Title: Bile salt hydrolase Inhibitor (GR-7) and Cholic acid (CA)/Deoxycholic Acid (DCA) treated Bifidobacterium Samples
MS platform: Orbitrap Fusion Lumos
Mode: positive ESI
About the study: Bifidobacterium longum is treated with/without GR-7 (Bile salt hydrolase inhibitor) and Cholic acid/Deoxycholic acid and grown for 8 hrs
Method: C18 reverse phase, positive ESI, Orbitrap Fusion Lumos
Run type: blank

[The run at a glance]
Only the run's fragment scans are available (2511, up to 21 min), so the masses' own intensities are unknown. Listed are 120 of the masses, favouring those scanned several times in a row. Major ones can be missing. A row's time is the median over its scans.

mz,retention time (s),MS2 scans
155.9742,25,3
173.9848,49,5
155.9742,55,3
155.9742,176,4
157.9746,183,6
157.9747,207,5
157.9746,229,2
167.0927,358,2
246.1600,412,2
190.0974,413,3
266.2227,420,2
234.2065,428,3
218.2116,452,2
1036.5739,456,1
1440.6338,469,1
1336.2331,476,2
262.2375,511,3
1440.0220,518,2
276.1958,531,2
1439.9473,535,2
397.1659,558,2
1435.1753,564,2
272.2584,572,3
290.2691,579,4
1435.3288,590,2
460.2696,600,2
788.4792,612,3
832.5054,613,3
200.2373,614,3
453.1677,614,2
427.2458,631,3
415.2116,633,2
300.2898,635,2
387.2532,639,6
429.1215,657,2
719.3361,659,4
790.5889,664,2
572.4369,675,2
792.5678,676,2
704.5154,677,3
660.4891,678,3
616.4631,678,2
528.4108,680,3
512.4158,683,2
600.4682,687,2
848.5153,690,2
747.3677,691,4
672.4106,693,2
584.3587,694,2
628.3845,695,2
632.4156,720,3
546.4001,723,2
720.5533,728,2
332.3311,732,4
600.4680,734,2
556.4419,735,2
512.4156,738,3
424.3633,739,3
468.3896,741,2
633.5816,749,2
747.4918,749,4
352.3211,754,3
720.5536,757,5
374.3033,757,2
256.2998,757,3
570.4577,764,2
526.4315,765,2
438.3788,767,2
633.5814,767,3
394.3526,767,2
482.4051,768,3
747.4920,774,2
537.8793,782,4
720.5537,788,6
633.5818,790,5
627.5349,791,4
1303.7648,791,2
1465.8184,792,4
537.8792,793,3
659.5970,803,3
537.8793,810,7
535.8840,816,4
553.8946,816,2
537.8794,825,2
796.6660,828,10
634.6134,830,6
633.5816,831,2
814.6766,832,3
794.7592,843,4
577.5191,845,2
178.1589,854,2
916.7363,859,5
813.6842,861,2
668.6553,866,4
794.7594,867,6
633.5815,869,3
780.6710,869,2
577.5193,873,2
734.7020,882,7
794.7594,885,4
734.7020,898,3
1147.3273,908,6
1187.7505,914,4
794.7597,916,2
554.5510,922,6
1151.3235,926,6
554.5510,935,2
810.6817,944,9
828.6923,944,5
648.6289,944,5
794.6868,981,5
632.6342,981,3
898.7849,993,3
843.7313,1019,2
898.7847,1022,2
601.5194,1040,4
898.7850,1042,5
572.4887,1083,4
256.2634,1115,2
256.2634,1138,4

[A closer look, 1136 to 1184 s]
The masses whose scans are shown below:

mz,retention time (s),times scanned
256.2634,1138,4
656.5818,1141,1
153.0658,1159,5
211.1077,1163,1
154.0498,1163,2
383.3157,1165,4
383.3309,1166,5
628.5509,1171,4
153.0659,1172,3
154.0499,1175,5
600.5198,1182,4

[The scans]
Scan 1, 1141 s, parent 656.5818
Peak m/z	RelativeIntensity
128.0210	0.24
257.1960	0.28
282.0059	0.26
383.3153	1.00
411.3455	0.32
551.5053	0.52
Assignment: The ion is C39H78NO6+. (p = 1.00). Class: Glycerolipids.
Peak assignments:
383.3153 C23H43O4+
411.3455 C25H47O4+
551.5053 C38H65NO+•

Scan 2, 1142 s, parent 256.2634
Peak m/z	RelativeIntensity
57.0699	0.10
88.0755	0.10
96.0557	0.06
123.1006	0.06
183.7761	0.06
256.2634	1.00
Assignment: Ion C16H34NO+, likely [M+H]+ of C16H33NO; structure open. (p = 0.93).
Chance of each structure for C16H33NO [M+H]+:
4-Dodecylmorpholine, CCCCCCCCCCCCN1CCOCC1: 29%
none of these: 71%
Peak assignments:
57.0699 C4H9+
88.0755 C4H10NO+
256.2634 precursor

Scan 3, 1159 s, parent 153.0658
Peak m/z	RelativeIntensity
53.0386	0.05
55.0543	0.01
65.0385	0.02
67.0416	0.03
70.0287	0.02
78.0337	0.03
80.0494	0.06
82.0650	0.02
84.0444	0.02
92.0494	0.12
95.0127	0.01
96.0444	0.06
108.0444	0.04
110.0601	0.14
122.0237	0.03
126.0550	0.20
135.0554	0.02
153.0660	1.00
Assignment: N1-Methyl-2-pyridone-5-carboxamide, Cn1cc(C(N)=O)ccc1=O or a close isomer (C7H8N2O2, [M+H]+). (p = 0.97). Class: Pyridines and derivatives.
Chance of each structure for C7H8N2O2 [M+H]+:
N1-Methyl-2-pyridone-5-carboxamide, Cn1cc(C(N)=O)ccc1=O: 48%
none of these: 52%
Peak assignments:
53.0386 C4H5+
55.0543 C4H7+ loss of C3H2N2O2
65.0385 C5H5+ loss of C2H4N2O2
70.0287 C3H4NO+ loss of C4H5NO
78.0337 C5H4N+ loss of C2H5NO2
80.0494 C5H6N+ loss of C2H3NO2
82.0650 C5H8N+ loss of C2HNO2
84.0444 C4H6NO+ loss of C3H3NO
92.0494 C6H6N+ loss of CH3NO2
95.0127 C5H3O2+ loss of C2H6N2
96.0444 C5H6NO+ loss of C2H3NO
108.0444 C6H6NO+ loss of CH3NO
110.0601 C6H8NO+ loss of HNCO
122.0237 C6H4NO2+ loss of CH5N
126.0550 C6H8NO2+ loss of HCN
135.0554 C7H7N2O+ loss of H2O
153.0660 precursor

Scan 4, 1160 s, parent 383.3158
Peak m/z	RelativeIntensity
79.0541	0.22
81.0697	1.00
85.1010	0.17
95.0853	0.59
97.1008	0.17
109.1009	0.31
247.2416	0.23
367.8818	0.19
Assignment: The ion is C23H43O4+. Possibly formed in the source. (p = 0.95).
Peak assignments:
79.0541 C6H7+
81.0697 C6H9+
85.1010 C6H13+
95.0853 C7H11+
97.1008 C7H13+
109.1009 C8H13+
247.2416 C18H31+

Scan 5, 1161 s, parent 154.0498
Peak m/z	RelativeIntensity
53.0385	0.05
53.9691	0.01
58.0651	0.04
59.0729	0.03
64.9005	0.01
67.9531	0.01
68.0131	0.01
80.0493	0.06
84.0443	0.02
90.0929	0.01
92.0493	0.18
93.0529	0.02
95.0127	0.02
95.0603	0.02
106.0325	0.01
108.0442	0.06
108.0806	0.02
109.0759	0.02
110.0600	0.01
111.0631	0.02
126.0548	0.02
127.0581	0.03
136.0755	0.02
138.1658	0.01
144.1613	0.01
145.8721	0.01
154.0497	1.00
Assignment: Ion C7H8NO3+, likely [M+H]+ of C7H7NO3; structure open. (p = 0.95).
Peak assignments:
53.0385 C4H5+
68.0131 C3H2NO+ loss of C4H6O2
80.0493 C5H6N+ loss of C2H2O3
84.0443 C4H6NO+ loss of C3H2O2
92.0493 C6H6N+ loss of CH2O3
95.0127 C5H3O2+ loss of C2H5NO
108.0442 C6H6NO+ loss of CH2O2
110.0600 C6H8NO+ loss of CO2
126.0548 C6H8NO2+ loss of CO
154.0497 precursor

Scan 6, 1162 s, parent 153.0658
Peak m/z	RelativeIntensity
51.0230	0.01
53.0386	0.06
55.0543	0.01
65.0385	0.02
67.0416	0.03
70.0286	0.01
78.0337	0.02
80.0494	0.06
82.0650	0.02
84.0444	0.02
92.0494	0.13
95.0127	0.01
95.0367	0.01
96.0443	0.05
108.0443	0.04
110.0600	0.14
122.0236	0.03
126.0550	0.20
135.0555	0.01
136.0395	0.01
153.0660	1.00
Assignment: N1-Methyl-2-pyridone-5-carboxamide, Cn1cc(C(N)=O)ccc1=O or a close isomer (C7H8N2O2, [M+H]+). (p = 0.97). Class: Pyridines and derivatives.
Chance of each structure for C7H8N2O2 [M+H]+:
N1-Methyl-2-pyridone-5-carboxamide, Cn1cc(C(N)=O)ccc1=O: 48%
none of these: 52%
Peak assignments:
51.0230 C4H3+
53.0386 C4H5+
55.0543 C4H7+ loss of C3H2N2O2
65.0385 C5H5+ loss of C2H4N2O2
70.0286 C3H4NO+ loss of C4H5NO
78.0337 C5H4N+ loss of C2H5NO2
80.0494 C5H6N+ loss of C2H3NO2
82.0650 C5H8N+ loss of C2HNO2
84.0444 C4H6NO+ loss of C3H3NO
92.0494 C6H6N+ loss of CH3NO2
95.0127 C5H3O2+ loss of C2H6N2
96.0443 C5H6NO+ loss of C2H3NO
108.0443 C6H6NO+ loss of CH3NO
110.0600 C6H8NO+ loss of HNCO
122.0236 C6H4NO2+ loss of CH5N
126.0550 C6H8NO2+ loss of HCN
135.0555 C7H7N2O+ loss of H2O
136.0395 C7H6NO2+ loss of NH3
153.0660 precursor

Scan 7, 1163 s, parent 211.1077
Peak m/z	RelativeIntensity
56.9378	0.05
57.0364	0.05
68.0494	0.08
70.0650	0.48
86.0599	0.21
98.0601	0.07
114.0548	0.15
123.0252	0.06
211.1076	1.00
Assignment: Ion C10H15N2O3+, likely [M+H]+ of C10H14N2O3; structure open. (p = 0.94). Class: Carboxylic acids and derivatives.
Chance of each structure for C10H14N2O3 [M+H]+:
Cyclic-Pro-hyp, O=C1C2CC(O)CN2C(=O)C2CCCN12: 52%
none of these: 48%
Peak assignments:
68.0494 C4H6N+
70.0650 C4H8N+
86.0599 C4H8NO+
98.0601 C5H8NO+
114.0548 C5H8NO2+ loss of C5H7NO
211.1076 precursor

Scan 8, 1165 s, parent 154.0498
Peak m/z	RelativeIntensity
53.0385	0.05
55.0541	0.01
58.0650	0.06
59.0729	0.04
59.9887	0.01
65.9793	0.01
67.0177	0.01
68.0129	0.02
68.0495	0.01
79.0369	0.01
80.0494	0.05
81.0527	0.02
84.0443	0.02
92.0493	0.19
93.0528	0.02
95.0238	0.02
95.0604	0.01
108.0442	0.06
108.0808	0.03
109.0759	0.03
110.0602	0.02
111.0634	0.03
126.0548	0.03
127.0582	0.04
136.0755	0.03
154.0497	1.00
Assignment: Ion C7H8NO3+, likely [M+H]+ of C7H7NO3; structure open. (p = 0.95).
Peak assignments:
53.0385 C4H5+
55.0541 C4H7+ loss of C3HNO3
67.0177 C4H3O+ loss of C3H5NO2
68.0129 C3H2NO+ loss of C4H6O2
68.0495 C4H6N+ loss of C3H2O3
80.0494 C5H6N+ loss of C2H2O3
84.0443 C4H6NO+ loss of C3H2O2
92.0493 C6H6N+ loss of CH2O3
108.0442 C6H6NO+ loss of CH2O2
110.0602 C6H8NO+ loss of CO2
126.0548 C6H8NO2+ loss of CO
154.0497 precursor

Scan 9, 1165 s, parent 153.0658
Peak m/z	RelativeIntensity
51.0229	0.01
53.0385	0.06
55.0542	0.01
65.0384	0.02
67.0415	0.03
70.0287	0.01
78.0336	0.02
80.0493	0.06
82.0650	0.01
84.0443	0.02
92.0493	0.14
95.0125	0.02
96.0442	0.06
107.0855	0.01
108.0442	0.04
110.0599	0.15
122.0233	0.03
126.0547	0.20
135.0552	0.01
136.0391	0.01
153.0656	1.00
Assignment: N1-Methyl-2-pyridone-5-carboxamide, Cn1cc(C(N)=O)ccc1=O or a close isomer (C7H8N2O2, [M+H]+). (p = 0.97). Class: Pyridines and derivatives.
Chance of each structure for C7H8N2O2 [M+H]+:
N1-Methyl-2-pyridone-5-carboxamide, Cn1cc(C(N)=O)ccc1=O: 48%
none of these: 52%
Peak assignments:
51.0229 C4H3+
53.0385 C4H5+
55.0542 C4H7+ loss of C3H2N2O2
65.0384 C5H5+ loss of C2H4N2O2
70.0287 C3H4NO+ loss of C4H5NO
78.0336 C5H4N+ loss of C2H5NO2
80.0493 C5H6N+ loss of C2H3NO2
82.0650 C5H8N+ loss of C2HNO2
84.0443 C4H6NO+ loss of C3H3NO
92.0493 C6H6N+ loss of CH3NO2
95.0125 C5H3O2+ loss of C2H6N2
96.0442 C5H6NO+ loss of C2H3NO
108.0442 C6H6NO+ loss of CH3NO
110.0599 C6H8NO+ loss of HNCO
122.0233 C6H4NO2+ loss of CH5N
126.0547 C6H8NO2+ loss of HCN
135.0552 C7H7N2O+ loss of H2O
136.0391 C7H6NO2+ loss of NH3
153.0656 precursor

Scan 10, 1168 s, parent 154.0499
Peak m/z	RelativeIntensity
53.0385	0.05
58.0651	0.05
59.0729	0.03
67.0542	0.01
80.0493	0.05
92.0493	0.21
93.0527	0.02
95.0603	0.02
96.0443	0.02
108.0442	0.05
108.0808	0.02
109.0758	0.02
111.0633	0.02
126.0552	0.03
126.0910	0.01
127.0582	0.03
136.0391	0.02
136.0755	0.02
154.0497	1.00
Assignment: Ion C7H8NO3+, likely [M+H]+ of C7H7NO3; structure open. (p = 0.95).
Peak assignments:
53.0385 C4H5+
67.0542 C5H7+ loss of C2HNO3
80.0493 C5H6N+ loss of C2H2O3
92.0493 C6H6N+ loss of CH2O3
96.0443 C5H6NO+ loss of C2H2O2
108.0442 C6H6NO+ loss of CH2O2
126.0552 C6H8NO2+ loss of CO
136.0391 C7H6NO2+ loss of H2O
154.0497 precursor

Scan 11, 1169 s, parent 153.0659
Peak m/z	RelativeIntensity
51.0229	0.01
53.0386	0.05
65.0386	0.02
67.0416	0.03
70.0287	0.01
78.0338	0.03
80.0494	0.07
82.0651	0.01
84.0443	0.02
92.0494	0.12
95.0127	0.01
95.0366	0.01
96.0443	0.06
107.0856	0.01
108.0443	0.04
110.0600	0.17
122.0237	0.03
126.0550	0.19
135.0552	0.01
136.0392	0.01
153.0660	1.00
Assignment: N1-Methyl-2-pyridone-5-carboxamide, Cn1cc(C(N)=O)ccc1=O or a close isomer (C7H8N2O2, [M+H]+). (p = 0.97). Class: Pyridines and derivatives.
Chance of each structure for C7H8N2O2 [M+H]+:
N1-Methyl-2-pyridone-5-carboxamide, Cn1cc(C(N)=O)ccc1=O: 48%
none of these: 52%
Peak assignments:
51.0229 C4H3+
53.0386 C4H5+
65.0386 C5H5+ loss of C2H4N2O2
70.0287 C3H4NO+ loss of C4H5NO
78.0338 C5H4N+ loss of C2H5NO2
80.0494 C5H6N+ loss of C2H3NO2
82.0651 C5H8N+ loss of C2HNO2
84.0443 C4H6NO+ loss of C3H3NO
92.0494 C6H6N+ loss of CH3NO2
95.0127 C5H3O2+ loss of C2H6N2
96.0443 C5H6NO+ loss of C2H3NO
108.0443 C6H6NO+ loss of CH3NO
110.0600 C6H8NO+ loss of HNCO
122.0237 C6H4NO2+ loss of CH5N
126.0550 C6H8NO2+ loss of HCN
135.0552 C7H7N2O+ loss of H2O
136.0392 C7H6NO2+ loss of NH3
153.0660 precursor

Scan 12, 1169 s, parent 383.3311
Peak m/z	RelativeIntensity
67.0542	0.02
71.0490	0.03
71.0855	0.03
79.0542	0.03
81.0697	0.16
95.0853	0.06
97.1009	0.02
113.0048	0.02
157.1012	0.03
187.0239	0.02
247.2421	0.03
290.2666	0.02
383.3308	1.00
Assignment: The ion is C27H43O+. (p = 1.00).
Peak assignments:
67.0542 C5H7+
71.0490 C4H7O+
71.0855 C5H11+
79.0542 C6H7+
81.0697 C6H9+
95.0853 C7H11+
97.1009 C7H13+
157.1012 C12H13+
247.2421 C18H31+
383.3308 precursor

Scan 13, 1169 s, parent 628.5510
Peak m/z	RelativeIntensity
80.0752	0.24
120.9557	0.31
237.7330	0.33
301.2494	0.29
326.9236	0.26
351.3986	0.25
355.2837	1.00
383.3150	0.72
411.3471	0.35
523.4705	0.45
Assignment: Ion C37H74NO6+, likely [M+NH4]+ of C37H70O6; structure open. (p = 0.97). Class: Glycerolipids.
Peak assignments:
351.3986 C25H51+
355.2837 C21H39O4+
383.3150 C23H43O4+
411.3471 C25H47O4+
523.4705 C33H63O4+

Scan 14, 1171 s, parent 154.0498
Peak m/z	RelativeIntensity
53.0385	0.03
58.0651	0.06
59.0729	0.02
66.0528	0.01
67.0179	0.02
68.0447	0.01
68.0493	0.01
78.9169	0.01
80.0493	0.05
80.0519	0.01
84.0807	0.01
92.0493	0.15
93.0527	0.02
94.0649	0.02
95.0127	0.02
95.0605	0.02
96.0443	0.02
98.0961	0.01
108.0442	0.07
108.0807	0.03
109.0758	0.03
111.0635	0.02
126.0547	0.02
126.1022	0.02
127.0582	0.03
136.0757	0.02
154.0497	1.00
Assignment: Ion C7H8NO3+, likely [M+H]+ of C7H7NO3; structure open. (p = 0.94).
Peak assignments:
53.0385 C4H5+
67.0179 C4H3O+ loss of C3H5NO2
68.0493 C4H6N+ loss of C3H2O3
80.0493 C5H6N+ loss of C2H2O3
92.0493 C6H6N+ loss of CH2O3
95.0127 C5H3O2+ loss of C2H5NO
96.0443 C5H6NO+ loss of C2H2O2
108.0442 C6H6NO+ loss of CH2O2
126.0547 C6H8NO2+ loss of CO
154.0497 precursor

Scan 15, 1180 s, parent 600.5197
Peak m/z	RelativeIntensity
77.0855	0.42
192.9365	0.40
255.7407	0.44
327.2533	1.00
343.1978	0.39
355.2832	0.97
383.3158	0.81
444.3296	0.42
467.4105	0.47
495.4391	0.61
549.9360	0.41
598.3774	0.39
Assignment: The ion is C35H70NO6+. (p = 1.00). Class: Glycerolipids.
Peak assignments:
327.2533 C19H35O4+
355.2832 C21H39O4+
383.3158 C23H43O4+
467.4105 C32H53NO+•
495.4391 C31H59O4+

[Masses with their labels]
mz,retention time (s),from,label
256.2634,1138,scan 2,probably C16H33NO [M+H]+
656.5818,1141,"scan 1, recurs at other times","C39H78NO6+ (perhaps background, or a peak's tail)"
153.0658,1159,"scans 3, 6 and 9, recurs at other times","N1-Methyl-2-pyridone-5-carboxamide or an isomer, C7H8N2O2 [M+H]+ (perhaps background, or a peak's tail)"
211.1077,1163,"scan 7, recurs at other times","probably C10H14N2O3 [M+H]+ (perhaps background, or a peak's tail)"
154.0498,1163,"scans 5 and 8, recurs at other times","probably C7H7NO3 [M+H]+ (perhaps background, or a peak's tail)"
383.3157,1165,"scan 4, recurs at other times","C23H43O4+ (perhaps background, or a peak's tail)"
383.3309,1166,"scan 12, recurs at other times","C27H43O+ (perhaps background, or a peak's tail)"
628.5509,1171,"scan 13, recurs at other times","probably C37H70O6 [M+NH4]+ (perhaps background, or a peak's tail)"
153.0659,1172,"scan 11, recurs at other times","N1-Methyl-2-pyridone-5-carboxamide or an isomer, C7H8N2O2 [M+H]+ (perhaps background, or a peak's tail)"
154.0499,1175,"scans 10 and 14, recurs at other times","probably C7H7NO3 [M+H]+ (perhaps background, or a peak's tail)"
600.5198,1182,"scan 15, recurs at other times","C35H70NO6+ (perhaps background, or a peak's tail)"